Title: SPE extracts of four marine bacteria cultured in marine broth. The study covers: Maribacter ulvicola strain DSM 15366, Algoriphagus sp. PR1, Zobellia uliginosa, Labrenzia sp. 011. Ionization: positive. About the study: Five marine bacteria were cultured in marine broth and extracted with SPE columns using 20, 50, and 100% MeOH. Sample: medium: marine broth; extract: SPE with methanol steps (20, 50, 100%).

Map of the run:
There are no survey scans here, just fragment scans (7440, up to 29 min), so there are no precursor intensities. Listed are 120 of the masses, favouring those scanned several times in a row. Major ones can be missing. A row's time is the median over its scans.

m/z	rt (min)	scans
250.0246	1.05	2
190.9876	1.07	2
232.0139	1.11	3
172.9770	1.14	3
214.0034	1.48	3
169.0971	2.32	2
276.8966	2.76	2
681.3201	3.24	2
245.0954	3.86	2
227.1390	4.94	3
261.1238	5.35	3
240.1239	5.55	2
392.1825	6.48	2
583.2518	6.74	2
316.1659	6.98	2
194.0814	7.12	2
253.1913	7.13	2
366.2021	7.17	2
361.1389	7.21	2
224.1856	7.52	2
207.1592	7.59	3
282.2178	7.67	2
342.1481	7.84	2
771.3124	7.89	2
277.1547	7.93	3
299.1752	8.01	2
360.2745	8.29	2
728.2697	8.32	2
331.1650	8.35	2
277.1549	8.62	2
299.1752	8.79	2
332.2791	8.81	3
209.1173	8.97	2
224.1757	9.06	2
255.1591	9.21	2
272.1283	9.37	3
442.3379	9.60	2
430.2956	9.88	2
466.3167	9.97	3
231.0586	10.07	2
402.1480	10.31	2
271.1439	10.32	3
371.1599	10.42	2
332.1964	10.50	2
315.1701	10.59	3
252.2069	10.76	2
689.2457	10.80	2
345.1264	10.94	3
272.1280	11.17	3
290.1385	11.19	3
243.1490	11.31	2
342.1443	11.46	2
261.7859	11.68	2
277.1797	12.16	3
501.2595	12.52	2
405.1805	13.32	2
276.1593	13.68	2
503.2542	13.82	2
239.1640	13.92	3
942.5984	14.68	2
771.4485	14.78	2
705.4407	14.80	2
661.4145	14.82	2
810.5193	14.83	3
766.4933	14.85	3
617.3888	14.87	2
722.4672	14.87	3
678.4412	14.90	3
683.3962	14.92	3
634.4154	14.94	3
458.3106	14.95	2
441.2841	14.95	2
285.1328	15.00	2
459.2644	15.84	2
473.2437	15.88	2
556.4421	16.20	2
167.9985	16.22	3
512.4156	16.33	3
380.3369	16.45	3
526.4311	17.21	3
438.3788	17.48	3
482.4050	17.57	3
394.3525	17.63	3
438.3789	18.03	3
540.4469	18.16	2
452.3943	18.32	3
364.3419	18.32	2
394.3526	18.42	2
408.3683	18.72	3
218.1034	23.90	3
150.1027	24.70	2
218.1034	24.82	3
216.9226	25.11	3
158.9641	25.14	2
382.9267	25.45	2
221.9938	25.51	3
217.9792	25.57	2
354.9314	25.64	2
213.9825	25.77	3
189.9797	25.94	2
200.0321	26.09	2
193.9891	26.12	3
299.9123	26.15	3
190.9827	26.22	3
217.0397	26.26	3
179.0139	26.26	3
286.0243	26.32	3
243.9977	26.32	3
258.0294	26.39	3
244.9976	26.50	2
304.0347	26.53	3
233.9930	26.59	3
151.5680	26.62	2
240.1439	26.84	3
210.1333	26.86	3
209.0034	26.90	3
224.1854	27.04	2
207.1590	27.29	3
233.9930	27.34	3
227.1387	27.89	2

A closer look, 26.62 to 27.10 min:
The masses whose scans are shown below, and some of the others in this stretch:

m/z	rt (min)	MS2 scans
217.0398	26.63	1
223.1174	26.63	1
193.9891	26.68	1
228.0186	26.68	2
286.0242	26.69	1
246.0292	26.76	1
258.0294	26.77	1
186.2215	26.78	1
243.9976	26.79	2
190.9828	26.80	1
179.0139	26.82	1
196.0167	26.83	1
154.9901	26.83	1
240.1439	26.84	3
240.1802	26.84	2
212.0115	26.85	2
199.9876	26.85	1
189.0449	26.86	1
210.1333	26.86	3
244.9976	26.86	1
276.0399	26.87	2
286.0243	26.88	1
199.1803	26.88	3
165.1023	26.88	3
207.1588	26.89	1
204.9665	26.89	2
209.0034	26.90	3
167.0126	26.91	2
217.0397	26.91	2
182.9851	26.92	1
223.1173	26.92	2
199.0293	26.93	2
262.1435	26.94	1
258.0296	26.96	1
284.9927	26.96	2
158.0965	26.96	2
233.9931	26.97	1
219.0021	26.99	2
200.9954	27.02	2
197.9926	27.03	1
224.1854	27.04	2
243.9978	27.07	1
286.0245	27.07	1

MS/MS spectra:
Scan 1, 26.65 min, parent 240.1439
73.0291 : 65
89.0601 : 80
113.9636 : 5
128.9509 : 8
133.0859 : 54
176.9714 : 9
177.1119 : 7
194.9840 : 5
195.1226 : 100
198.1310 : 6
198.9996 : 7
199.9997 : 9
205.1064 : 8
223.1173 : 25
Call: The ion is C9H22NO6+. Class: Carboxylic acids and derivatives.
Annotated peaks: m/z 73.0291 C3H5O2+; m/z 89.0601 C4H9O2+ (loss of C5H13NO4); m/z 133.0859 C6H13O3+ (loss of C3H9NO3); m/z 177.1119 C8H17O4+ (loss of CH5NO2); m/z 195.1226 C8H19O5+ (loss of CH3NO); m/z 205.1064 C9H17O5+ (loss of H2O + NH3); m/z 223.1173 C9H19O6+ (loss of NH3)

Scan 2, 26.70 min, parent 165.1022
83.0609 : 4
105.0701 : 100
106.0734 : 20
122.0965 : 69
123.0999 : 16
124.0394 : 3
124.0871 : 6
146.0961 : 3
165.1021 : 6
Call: The ion is C9H13N2O+.
Annotated peaks: m/z 83.0609 C4H7N2+ (loss of C5H6O); m/z 105.0701 C8H9+ (loss of CH4N2O); m/z 122.0965 C8H12N+ (loss of HNCO); m/z 165.1021 C9H13N2O+ precursor
Chance of each structure for C9H12N2O [M+H]+: 0.15 Phenethylurea, NC(=O)NCCc1ccccc1; 0.85 none of these

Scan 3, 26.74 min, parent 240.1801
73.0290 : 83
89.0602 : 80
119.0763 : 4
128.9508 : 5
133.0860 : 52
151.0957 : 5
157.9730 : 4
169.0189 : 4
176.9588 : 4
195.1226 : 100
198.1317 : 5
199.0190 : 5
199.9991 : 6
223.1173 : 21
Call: [M+NH4]+ of C10H22O5, probably 3,6,9,12-Tetraoxatetradecan-1-ol, CCOCCOCCOCCOCCO. Class: Organooxygen compounds.
Annotated peaks: m/z 73.0290 C3H5O2+; m/z 89.0602 C4H9O2+; m/z 151.0957 C6H15O4+ from *OCCOCCOCCO; m/z 195.1226 C8H19O5+ (loss of C2H7N)
Chance of each structure for C10H22O5 [M+NH4]+: 0.75 3,6,9,12-Tetraoxatetradecan-1-ol, CCOCCOCCOCCOCCO; 0.25 none of these

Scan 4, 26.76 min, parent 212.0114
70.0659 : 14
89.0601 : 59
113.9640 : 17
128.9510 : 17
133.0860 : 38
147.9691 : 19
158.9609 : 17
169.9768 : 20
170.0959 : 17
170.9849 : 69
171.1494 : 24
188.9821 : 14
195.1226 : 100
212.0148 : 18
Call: Likely metal adduct ion.

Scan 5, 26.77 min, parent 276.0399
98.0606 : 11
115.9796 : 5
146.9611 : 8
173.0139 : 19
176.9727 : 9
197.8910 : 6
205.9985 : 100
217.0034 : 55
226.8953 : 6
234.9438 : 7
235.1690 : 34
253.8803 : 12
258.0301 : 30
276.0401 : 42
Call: Probably not a sample metabolite as such: iron adduct ion, FeC8H16N2O5+.

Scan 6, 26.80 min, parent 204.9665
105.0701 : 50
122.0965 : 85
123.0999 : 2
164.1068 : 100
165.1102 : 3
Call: Not annotated.

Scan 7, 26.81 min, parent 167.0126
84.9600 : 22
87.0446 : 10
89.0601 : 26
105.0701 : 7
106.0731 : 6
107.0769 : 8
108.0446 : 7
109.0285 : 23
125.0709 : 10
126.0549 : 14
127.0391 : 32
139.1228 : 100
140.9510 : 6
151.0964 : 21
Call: Small ions: 87.0446 C4H7O2+.

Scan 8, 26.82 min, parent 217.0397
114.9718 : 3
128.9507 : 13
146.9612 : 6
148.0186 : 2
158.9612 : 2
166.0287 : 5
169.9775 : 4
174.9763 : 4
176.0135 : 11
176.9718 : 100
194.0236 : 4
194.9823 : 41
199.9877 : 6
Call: Likely inorganic or metal-containing ion.

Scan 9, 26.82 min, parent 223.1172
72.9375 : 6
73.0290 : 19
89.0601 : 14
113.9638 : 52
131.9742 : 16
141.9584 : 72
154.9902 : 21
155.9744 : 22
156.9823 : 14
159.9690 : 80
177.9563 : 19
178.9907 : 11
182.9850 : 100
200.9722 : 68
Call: Best ion formula, uncertain: C9H19O6+. Some main peaks are unassigned, so the spectrum may be mixed.

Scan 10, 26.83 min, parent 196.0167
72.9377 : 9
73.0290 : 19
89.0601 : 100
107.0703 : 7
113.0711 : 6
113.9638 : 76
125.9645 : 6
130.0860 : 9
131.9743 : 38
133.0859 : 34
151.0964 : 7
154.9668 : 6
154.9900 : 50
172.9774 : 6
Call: Probably not a sample metabolite as such: iron adduct ion, FeC6H10N3O+.

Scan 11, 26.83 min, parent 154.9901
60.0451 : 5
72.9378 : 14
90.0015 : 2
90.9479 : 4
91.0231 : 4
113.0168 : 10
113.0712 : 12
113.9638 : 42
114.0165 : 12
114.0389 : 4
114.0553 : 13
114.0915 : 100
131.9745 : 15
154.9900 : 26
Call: Probably not a sample metabolite as such: iron adduct ion, FeC4H7N2O+.

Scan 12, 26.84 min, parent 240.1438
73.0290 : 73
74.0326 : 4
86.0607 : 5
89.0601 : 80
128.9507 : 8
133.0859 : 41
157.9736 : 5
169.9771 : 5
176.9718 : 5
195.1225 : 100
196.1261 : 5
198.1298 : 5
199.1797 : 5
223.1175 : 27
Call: The ion is C9H22NO6+. Class: Carboxylic acids and derivatives.
Annotated peaks: m/z 73.0290 C3H5O2+; m/z 89.0601 C4H9O2+ (loss of C5H13NO4); m/z 133.0859 C6H13O3+ (loss of C3H9NO3); m/z 195.1225 C8H19O5+ (loss of CH3NO); m/z 223.1175 C9H19O6+ (loss of NH3)

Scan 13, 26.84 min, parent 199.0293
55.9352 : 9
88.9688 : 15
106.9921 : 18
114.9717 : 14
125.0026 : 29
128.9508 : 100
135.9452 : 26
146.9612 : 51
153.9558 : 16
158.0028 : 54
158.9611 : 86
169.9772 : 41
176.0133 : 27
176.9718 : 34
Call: Likely inorganic or metal-containing ion.

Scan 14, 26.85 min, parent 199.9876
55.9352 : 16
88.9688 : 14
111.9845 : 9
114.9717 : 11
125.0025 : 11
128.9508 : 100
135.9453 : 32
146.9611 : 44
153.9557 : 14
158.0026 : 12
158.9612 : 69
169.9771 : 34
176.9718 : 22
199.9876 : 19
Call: Likely inorganic or metal-containing ion.

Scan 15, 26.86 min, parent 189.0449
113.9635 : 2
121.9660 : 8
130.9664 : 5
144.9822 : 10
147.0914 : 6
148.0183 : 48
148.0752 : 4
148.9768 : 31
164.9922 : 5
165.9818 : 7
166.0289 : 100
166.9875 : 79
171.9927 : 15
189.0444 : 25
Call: Probably not a sample metabolite as such: iron adduct ion, FeC6H15NO2+.

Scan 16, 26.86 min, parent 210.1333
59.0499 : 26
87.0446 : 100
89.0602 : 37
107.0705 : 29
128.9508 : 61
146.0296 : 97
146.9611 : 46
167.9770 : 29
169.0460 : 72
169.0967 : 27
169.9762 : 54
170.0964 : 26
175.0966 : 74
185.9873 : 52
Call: Likely formula C8H16O5 ([M+NH4]+, ion C8H20NO5+). Some main peaks are unassigned, so the spectrum may be mixed.

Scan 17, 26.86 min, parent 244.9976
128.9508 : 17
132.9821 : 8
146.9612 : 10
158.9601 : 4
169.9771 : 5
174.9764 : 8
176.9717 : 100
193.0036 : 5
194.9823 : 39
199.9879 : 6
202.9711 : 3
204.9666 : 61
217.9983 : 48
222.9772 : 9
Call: Probably not a sample metabolite as such: iron adduct ion, FeC7H11NO5+.

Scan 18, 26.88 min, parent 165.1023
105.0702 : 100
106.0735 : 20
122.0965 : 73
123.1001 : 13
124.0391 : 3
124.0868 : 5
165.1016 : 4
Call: The ion is C9H13N2O+.
Annotated peaks: m/z 105.0702 C8H9+ (loss of CH4N2O); m/z 122.0965 C8H12N+ (loss of HNCO); m/z 165.1016 C9H13N2O+ precursor
Chance of each structure for C9H12N2O [M+H]+: 0.15 Phenethylurea, NC(=O)NCCc1ccccc1; 0.85 none of these

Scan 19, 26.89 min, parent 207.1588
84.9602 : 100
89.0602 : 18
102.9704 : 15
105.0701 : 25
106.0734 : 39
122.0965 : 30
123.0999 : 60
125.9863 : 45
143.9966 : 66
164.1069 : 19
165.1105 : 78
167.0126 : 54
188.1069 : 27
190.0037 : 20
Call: Best ion formula, uncertain: C10H23O4+. This ion alone may not settle the call. Some main peaks are unassigned, so the spectrum may be mixed.

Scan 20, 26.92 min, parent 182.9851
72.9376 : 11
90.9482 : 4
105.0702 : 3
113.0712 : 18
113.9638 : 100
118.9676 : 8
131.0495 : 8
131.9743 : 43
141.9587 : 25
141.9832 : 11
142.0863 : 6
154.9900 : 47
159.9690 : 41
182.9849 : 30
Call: Likely inorganic or metal-containing ion.

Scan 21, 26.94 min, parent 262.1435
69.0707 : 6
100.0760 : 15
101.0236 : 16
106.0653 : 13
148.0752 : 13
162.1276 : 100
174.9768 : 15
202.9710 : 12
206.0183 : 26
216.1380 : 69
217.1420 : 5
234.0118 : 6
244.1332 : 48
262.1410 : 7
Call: Likely formula C15H19NO3 ([M+H]+, ion C15H20NO3+). Class: Benzene and substituted derivatives.
Annotated peaks: m/z 69.0707 C5H9+ (loss of C10H11NO3); m/z 100.0760 C5H10NO+ (loss of C10H10O2); m/z 101.0236 C4H5O3+ (loss of C11H15N); m/z 106.0653 C7H8N+ (loss of C8H12O3); m/z 148.0752 C9H10NO+ (loss of C6H10O2); m/z 162.1276 C11H16N+ (loss of C4H4O3); m/z 216.1380 C14H18NO+ (loss of CH2O2); m/z 244.1332 C15H18NO2+ (loss of H2O); m/z 262.1410 C15H20NO3+ precursor

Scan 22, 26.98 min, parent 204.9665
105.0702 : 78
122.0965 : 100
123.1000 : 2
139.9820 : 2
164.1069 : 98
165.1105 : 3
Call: No annotation.

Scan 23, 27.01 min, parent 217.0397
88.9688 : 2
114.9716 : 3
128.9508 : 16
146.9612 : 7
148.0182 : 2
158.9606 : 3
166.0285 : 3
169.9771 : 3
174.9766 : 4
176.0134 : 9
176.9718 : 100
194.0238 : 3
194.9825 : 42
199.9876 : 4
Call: Likely inorganic or metal-containing ion.

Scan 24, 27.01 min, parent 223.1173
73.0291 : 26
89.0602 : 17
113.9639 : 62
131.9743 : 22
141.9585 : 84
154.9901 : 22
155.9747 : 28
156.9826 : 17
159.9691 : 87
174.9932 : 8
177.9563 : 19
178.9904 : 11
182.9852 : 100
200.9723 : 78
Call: Best ion formula, uncertain: C9H19O6+. Some main peaks are unassigned, so the spectrum may be mixed.

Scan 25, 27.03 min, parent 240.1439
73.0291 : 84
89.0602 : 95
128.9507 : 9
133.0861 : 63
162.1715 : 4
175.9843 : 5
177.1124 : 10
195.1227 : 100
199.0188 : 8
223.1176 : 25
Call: The ion is C9H22NO6+. Class: Carboxylic acids and derivatives.
Annotated peaks: m/z 73.0291 C3H5O2+; m/z 89.0602 C4H9O2+ (loss of C5H13NO4); m/z 133.0861 C6H13O3+ (loss of C3H9NO3); m/z 177.1124 C8H17O4+ (loss of CH5NO2); m/z 195.1227 C8H19O5+ (loss of CH3NO); m/z 223.1176 C9H19O6+ (loss of NH3)

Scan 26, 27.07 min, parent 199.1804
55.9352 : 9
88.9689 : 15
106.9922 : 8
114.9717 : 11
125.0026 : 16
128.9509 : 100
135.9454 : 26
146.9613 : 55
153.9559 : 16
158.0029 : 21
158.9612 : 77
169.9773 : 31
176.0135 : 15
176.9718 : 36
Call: Best ion formula, uncertain: C11H23N2O+. This spectrum alone may not be enough to confirm it. Some main peaks are unassigned, so the spectrum may be mixed.

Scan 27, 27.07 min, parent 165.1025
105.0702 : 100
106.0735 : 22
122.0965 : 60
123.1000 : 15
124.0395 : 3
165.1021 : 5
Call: The ion is C9H13N2O+.
Annotated peaks: m/z 105.0702 C8H9+ (loss of CH4N2O); m/z 122.0965 C8H12N+ (loss of HNCO); m/z 165.1021 C9H13N2O+ precursor
Chance of each structure for C9H12N2O [M+H]+: 0.15 Phenethylurea, NC(=O)NCCc1ccccc1; 0.85 none of these

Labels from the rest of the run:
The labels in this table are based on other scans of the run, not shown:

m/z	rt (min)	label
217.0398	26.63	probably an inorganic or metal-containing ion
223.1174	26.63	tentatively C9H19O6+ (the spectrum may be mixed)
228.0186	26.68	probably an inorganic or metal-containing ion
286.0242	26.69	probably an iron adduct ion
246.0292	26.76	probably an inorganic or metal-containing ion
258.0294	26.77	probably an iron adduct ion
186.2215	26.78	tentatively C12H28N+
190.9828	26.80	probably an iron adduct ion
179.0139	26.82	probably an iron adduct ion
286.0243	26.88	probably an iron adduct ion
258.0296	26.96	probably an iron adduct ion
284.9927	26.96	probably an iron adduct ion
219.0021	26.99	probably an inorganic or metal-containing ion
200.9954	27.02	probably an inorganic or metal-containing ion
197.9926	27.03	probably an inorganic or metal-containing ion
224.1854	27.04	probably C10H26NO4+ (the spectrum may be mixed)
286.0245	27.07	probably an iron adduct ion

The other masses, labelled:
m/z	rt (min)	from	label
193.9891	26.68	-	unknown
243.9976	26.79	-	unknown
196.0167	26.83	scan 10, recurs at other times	probably an iron adduct ion (perhaps background, or a peak's tail)
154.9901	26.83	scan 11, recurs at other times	probably an iron adduct ion (perhaps background, or a peak's tail)
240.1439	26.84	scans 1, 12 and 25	C9H22NO6+
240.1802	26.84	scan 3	likely 3,6,9,12-Tetraoxatetradecan-1-ol, C10H22O5 [M+NH4]+, usually a lab contaminant
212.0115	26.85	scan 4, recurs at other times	probably a metal adduct ion (perhaps background, or a peak's tail)
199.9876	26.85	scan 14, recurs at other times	probably an inorganic or metal-containing ion (perhaps background, or a peak's tail)
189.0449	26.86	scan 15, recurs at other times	probably an iron adduct ion (perhaps background, or a peak's tail)
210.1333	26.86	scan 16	probably C8H16O5 [M+NH4]+ (the spectrum may be mixed)
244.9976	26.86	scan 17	probably an iron adduct ion
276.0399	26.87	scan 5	probably an iron adduct ion
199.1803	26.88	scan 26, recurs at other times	tentatively C11H23N2O+ (the spectrum may be mixed) (perhaps background, or a peak's tail)
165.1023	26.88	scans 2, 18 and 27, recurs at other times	C9H13N2O+ (perhaps background, or a peak's tail)
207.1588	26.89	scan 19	tentatively C10H23O4+ (the spectrum may be mixed)
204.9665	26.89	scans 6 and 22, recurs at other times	unknown (perhaps background, or a peak's tail)
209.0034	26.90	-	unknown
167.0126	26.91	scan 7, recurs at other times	unknown (perhaps background, or a peak's tail)
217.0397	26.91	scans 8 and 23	probably an inorganic or metal-containing ion
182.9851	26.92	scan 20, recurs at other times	probably an inorganic or metal-containing ion (perhaps background, or a peak's tail)
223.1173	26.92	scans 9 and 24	tentatively C9H19O6+ (the spectrum may be mixed)
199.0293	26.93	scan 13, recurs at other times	probably an inorganic or metal-containing ion (perhaps background, or a peak's tail)
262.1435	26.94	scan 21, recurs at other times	probably C15H19NO3 [M+H]+ (perhaps background, or a peak's tail)
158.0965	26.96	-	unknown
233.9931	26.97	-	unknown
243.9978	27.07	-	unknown